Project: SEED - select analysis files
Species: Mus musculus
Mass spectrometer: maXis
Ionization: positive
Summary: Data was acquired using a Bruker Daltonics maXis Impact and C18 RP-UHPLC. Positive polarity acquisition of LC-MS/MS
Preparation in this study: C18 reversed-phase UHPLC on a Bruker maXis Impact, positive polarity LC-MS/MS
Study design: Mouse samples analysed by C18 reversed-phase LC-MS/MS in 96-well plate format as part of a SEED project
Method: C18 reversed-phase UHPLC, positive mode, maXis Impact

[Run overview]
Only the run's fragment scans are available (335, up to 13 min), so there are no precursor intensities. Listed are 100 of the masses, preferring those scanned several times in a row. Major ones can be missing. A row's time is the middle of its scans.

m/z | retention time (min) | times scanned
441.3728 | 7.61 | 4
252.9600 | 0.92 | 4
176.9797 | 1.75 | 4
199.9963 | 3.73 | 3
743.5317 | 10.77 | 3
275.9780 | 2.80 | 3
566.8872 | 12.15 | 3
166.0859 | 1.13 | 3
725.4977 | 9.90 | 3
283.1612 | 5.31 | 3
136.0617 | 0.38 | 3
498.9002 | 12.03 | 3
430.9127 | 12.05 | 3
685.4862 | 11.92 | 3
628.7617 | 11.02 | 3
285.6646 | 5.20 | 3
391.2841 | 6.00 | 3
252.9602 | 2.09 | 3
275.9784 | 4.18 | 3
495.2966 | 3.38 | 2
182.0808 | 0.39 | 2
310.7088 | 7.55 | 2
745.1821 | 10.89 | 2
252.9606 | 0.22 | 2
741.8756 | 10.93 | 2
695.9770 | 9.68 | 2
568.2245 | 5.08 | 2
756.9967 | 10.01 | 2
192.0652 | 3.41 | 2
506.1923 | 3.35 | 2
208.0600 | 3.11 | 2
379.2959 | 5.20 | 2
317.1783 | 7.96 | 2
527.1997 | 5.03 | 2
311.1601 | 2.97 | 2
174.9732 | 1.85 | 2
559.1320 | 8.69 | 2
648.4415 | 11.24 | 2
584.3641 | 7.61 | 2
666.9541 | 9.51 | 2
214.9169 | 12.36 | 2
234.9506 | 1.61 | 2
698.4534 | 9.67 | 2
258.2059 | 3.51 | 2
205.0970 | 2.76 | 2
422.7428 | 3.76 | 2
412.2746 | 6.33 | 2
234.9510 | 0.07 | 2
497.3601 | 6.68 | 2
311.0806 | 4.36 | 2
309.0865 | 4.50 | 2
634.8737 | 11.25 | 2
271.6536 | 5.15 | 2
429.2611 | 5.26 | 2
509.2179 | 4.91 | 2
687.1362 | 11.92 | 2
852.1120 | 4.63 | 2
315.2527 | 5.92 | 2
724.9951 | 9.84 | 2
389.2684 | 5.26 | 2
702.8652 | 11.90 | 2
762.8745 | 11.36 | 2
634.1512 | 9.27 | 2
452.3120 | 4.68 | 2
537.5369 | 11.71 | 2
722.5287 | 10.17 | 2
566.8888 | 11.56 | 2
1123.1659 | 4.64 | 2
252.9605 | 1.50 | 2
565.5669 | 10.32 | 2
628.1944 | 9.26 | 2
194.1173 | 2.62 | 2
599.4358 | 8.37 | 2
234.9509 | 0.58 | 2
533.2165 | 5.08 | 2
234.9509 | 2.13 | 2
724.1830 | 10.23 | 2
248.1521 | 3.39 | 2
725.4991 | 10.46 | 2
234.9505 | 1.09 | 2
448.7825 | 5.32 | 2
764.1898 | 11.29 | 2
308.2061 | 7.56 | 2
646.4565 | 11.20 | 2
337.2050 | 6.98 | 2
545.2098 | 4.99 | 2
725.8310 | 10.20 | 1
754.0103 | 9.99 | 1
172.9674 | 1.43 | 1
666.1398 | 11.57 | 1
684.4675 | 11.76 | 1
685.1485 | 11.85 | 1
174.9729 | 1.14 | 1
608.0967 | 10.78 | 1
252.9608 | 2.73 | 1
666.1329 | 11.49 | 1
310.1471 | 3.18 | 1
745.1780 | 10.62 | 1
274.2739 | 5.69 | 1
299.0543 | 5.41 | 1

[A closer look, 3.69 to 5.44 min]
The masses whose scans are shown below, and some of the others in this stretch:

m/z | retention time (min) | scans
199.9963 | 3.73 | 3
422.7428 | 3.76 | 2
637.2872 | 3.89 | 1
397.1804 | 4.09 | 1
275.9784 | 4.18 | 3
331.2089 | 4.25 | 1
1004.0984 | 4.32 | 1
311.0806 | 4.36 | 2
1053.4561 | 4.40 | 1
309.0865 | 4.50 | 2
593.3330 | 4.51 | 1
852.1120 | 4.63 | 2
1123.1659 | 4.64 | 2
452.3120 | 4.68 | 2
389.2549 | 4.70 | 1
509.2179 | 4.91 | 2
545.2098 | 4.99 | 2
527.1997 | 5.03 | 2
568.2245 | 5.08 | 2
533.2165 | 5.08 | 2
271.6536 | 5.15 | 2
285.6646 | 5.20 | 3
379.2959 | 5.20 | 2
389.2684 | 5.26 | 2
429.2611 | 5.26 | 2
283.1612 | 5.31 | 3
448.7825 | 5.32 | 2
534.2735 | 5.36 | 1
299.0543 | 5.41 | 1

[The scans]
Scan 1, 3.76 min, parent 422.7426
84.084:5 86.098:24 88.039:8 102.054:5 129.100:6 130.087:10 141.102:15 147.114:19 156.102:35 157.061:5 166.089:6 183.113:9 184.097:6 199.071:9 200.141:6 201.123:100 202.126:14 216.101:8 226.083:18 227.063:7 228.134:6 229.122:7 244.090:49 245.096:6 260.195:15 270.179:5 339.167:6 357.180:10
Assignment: Low-mass fragments fit 156.102 C8H14NO2+, 130.087 C6H12NO2+, 88.039 C3H6NO2+. No formula scored well. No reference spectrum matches.

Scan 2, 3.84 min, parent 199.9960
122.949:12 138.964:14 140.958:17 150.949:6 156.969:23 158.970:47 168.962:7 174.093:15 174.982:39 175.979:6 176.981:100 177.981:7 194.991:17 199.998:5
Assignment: Reads as inorganic or metal-containing ion. (p = 0.80)

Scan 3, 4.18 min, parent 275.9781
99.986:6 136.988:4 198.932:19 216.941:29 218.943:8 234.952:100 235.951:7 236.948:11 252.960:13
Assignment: Reads as inorganic or metal-containing ion. (p = 0.80)

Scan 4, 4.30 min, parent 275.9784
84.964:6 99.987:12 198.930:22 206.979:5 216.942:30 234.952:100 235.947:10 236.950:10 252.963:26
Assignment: Reads as inorganic or metal-containing ion. (p = 0.80)

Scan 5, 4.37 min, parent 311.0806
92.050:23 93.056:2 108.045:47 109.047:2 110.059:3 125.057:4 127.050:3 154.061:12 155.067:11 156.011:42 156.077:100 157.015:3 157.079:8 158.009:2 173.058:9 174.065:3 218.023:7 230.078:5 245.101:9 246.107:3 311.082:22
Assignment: Likely Sulfadimethoxine, COc1cc(NS(=O)(=O)c2ccc(N)cc2)nc(OC)n1 (C12H14N4O4S, [M+H]+). (p = 0.79). Class: Benzene and substituted derivatives.
Candidates for C12H14N4O4S [M+H]+, with the chance of each: Sulfadimethoxine, COc1cc(NS(=O)(=O)c2ccc(N)cc2)nc(OC)n1 0.79; sulphamoprine, COc1cc(OC)nc(NS(=O)(=O)c2ccc(N)cc2)n1 0.09; Sulfadoxine, COc1ncnc(NS(=O)(=O)c2ccc(N)cc2)c1OC 0.05; none of these 0.07
Assigned peaks: 311.082 C12H15N4O4S+ precursor; 218.023 C6H8N3O4S+ (*S(=O)(=O)Nc1cc(OC)nc(OC)n1); 156.077 C6H10N3O2+ (*Nc1cc(OC)nc(OC)n1); 156.011 C6H6NO2S+ (*S(=O)(=O)c1ccc(N)cc1); 154.061 C6H8N3O2+ (*Nc1cc(OC)nc(OC)n1); 108.045 C6H6NO+; 92.050 C6H6N+ (*c1ccc(N)cc1)

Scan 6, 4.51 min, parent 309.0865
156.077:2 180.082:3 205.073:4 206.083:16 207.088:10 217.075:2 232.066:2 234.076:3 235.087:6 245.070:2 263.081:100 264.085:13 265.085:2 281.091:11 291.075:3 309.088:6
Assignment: Likely Flazin, O=C(O)c1cc2c([nH]c3ccccc32)c(-c2ccc(CO)o2)n1 (C17H12N2O4, [M+H]+). (p = 0.81). Class: Harmala alkaloids.
Candidates for C17H12N2O4 [M+H]+, with the chance of each: Flazin, O=C(O)c1cc2c([nH]c3ccccc32)c(-c2ccc(CO)o2)n1 0.81; none of these 0.19
Assigned peaks: 309.088 C17H13N2O4+ precursor; 281.091 C16H13N2O3+ loss of CO; 263.081 C16H11N2O2+ loss of CH2O2; 235.087 C15H11N2O+ loss of C2H2O3

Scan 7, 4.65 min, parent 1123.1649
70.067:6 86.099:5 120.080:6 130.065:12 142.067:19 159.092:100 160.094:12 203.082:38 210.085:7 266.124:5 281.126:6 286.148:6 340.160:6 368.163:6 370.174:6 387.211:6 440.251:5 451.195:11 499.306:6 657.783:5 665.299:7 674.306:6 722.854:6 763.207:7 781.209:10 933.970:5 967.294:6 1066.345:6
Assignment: Low-mass fragments fit 159.092 C10H11N2+, 130.065 C9H8N+. Possible markers: 159.092 (tryptophan immonium). No formula scored well. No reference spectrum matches.

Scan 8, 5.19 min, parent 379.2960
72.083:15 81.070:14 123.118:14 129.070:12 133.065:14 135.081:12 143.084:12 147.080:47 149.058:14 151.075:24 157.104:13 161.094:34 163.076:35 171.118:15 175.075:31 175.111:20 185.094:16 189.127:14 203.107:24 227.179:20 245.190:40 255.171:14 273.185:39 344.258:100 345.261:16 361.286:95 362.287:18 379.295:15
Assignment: Ion C22H39N2O3+, likely [M+H]+ of C22H38N2O3; structure open. (p = 0.83).
Assigned peaks: 379.295 C22H39N2O3+ precursor; 361.286 C22H37N2O2+ loss of H2O; 344.258 C22H34NO2+ loss of H2O + NH3; 255.171 C13H23N2O3+; 245.190 C17H25O+; 203.107 C13H15O2+; 189.127 C13H17O+; 175.111 C12H15O+; 175.075 C11H11O2+; 171.118 C13H15+; 163.076 C10H11O2+; 151.075 C9H11O2+; 147.080 C10H11O+; 135.081 C9H11O+; 133.065 C9H9O+; 129.070 C10H9+; 123.118 C9H15+; 81.070 C6H9+

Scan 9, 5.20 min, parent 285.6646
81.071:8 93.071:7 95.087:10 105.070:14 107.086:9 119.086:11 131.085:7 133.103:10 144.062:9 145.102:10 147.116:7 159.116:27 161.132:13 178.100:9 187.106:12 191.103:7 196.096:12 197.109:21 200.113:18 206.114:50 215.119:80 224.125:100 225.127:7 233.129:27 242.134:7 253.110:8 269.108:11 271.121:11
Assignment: No formula scored well. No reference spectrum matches.

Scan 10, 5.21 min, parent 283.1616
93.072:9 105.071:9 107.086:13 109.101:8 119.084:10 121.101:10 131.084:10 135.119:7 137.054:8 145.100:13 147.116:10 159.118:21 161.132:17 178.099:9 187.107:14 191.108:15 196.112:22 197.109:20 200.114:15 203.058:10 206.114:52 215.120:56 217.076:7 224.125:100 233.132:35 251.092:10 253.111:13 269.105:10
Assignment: Low-mass fragments fit 109.101 C8H13+. No formula scored well. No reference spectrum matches.

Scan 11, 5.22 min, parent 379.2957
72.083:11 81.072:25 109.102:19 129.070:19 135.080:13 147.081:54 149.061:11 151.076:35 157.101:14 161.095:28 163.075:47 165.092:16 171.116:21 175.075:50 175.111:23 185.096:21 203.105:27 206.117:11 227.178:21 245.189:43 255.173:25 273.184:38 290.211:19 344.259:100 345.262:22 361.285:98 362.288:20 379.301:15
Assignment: Best ion formula, uncertain: C22H39N2O3+. (p = 0.54).
Assigned peaks: 361.285 C22H37N2O2+ loss of H2O; 344.259 C22H34NO2+ loss of H2O + NH3; 290.211 C18H28NO2+ loss of C4H11NO; 245.189 C17H25O+; 206.117 C12H16NO2+; 185.096 C13H13O+; 175.075 C11H11O2+; 171.116 C13H15+; 165.092 C10H13O2+; 163.075 C10H11O2+; 161.095 C11H13O+; 157.101 C12H13+; 151.076 C9H11O2+; 147.081 C10H11O+; 135.080 C9H11O+; 129.070 C10H9+; 109.102 C8H13+

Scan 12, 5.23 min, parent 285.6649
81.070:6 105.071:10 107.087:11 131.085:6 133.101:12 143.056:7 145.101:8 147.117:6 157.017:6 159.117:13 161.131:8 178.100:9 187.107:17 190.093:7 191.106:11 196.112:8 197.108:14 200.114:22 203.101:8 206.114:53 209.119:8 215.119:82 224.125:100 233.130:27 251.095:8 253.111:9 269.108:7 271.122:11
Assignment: Low-mass fragments fit 81.070 C6H9+. No formula scored well. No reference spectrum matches.

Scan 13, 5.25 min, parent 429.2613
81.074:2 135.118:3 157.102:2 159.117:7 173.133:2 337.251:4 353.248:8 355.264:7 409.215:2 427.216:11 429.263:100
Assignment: Ion formula C24H38NaO5+; adduct and structure open. This scan alone may not settle the call. (p = 0.95).
Assigned peaks: 429.263 C24H38NaO5+ precursor; 355.264 C24H35O2+; 353.248 C24H33O2+; 337.251 C22H34NaO+ loss of C2H4O4; 173.133 C13H17+; 159.117 C12H15+; 135.118 C10H15+

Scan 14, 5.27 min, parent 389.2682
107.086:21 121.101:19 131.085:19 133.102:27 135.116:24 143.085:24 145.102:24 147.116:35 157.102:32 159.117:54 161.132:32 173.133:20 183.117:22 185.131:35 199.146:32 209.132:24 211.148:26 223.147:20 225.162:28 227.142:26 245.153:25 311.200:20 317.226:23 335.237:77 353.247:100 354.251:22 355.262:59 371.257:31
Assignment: Ion formula C24H37O4+; adduct and structure open. (p = 1.00). Class: Steroids and steroid derivatives.
Candidates, with the chance of each: 3,12-Diketocholanic acid, CC(CCC(=O)O)C1CCC2C3CCC4CC(=O)CCC4(C)C3CC(=O)C12C as [M+H]+ 0.27; CC(CCC(=O)O)C1CCC2C3C(=O)C(O)C4CC(O)CCC4(C)C3CCC12C as [M+H-H2O]+ 0.06; 7-Ketodeoxycholic acid, CC(CCC(=O)O)C1CCC2C3C(=O)CC4CC(O)CCC4(C)C3CC(O)C12C as [M+H-H2O]+ 0.04; 3,7-Diketocholanic acid, CC(CCC(=O)O)C1CCC2C3C(=O)CC4CC(=O)CCC4(C)C3CCC12C as [M+H]+ 0.03; CC(CCC(=O)O)C1CCC2C3C(=O)CC4CC(O)CCC4(C)C3C(O)CC12C as [M+H-H2O]+ 0.03; none of these 0.57
Assigned peaks: 371.257 C24H35O3+ loss of H2O; 353.247 C24H33O2+ loss of 2 H2O; 335.237 C24H31O+ loss of 3 H2O; 317.226 C24H29+; 311.200 C21H27O2+; 245.153 C16H21O2+; 211.148 C16H19+; 209.132 C16H17+; 183.117 C14H15+; 173.133 C13H17+; 161.132 C12H17+; 159.117 C12H15+; 157.102 C12H13+; 145.102 C11H13+; 143.085 C11H11+; 135.116 C10H15+; 133.102 C10H13+; 131.085 C10H11+; 121.101 C9H13+; 107.086 C8H11+

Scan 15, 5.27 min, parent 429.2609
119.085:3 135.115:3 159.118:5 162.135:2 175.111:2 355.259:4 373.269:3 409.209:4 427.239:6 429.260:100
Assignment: Best ion formula, uncertain: C24H38NaO5+.

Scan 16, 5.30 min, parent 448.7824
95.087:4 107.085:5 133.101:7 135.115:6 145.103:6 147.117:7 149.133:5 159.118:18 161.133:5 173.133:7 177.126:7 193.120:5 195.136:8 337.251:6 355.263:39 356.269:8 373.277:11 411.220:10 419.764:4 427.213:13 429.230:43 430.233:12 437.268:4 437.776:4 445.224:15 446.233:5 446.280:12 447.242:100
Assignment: Low-mass fragments fit 173.133 C13H17+, 161.133 C12H17+, 147.117 C11H15+, 133.101 C10H13+, 107.085 C8H11+. No formula scored well. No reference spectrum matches.

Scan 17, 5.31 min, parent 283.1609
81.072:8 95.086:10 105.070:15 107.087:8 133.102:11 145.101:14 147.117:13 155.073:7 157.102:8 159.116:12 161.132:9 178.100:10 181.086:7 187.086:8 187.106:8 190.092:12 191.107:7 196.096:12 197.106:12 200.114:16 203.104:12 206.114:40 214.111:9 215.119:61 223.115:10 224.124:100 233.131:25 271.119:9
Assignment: No formula scored well. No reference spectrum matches.

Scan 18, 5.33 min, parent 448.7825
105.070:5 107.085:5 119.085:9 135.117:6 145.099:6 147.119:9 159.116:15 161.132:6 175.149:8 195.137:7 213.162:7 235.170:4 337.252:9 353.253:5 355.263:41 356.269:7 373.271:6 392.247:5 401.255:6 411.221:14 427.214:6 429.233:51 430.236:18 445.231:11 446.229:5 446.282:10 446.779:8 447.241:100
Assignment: Low-mass fragments fit 161.132 C12H17+, 159.116 C12H15+, 135.117 C10H15+, 119.085 C9H11+. No formula scored well. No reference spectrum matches.

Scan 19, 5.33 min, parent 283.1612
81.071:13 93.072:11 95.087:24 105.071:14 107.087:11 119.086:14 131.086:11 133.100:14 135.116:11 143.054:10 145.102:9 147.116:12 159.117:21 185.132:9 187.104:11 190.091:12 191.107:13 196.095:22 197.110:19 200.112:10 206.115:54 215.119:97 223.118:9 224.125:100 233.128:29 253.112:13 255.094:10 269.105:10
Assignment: No formula scored well. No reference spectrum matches.

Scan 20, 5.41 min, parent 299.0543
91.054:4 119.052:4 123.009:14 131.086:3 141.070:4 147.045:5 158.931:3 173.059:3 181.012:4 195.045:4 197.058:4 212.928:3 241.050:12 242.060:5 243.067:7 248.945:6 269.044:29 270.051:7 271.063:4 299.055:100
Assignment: Best ion formula, uncertain: C16H11O6+. This scan alone may not settle the call.

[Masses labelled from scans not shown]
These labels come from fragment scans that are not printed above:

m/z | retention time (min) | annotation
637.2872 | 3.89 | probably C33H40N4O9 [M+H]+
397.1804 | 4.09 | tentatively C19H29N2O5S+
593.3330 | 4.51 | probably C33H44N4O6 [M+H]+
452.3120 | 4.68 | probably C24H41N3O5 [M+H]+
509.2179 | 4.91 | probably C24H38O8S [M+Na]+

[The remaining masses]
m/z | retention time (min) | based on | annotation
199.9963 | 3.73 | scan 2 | probably an inorganic or metal-containing ion
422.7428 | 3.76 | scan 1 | unassigned
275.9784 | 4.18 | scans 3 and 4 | probably an inorganic or metal-containing ion
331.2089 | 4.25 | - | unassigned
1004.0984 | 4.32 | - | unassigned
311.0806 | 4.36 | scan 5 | likely Sulfadimethoxine, C12H14N4O4S [M+H]+, often an added standard
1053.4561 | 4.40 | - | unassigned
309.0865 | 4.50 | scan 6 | likely Flazin, C17H12N2O4 [M+H]+
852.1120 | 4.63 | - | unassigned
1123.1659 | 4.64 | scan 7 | unassigned
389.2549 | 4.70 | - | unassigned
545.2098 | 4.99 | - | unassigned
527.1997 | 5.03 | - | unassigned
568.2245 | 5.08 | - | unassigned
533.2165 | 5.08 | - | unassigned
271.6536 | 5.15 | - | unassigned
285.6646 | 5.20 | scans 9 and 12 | unassigned
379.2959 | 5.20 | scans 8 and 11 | probably C22H38N2O3 [M+H]+
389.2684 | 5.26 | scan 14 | C24H37O4+
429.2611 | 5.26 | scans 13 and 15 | probably C24H38NaO5+
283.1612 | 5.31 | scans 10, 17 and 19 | unassigned
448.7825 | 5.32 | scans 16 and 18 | unassigned
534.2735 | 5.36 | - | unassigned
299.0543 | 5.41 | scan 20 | tentatively C16H11O6+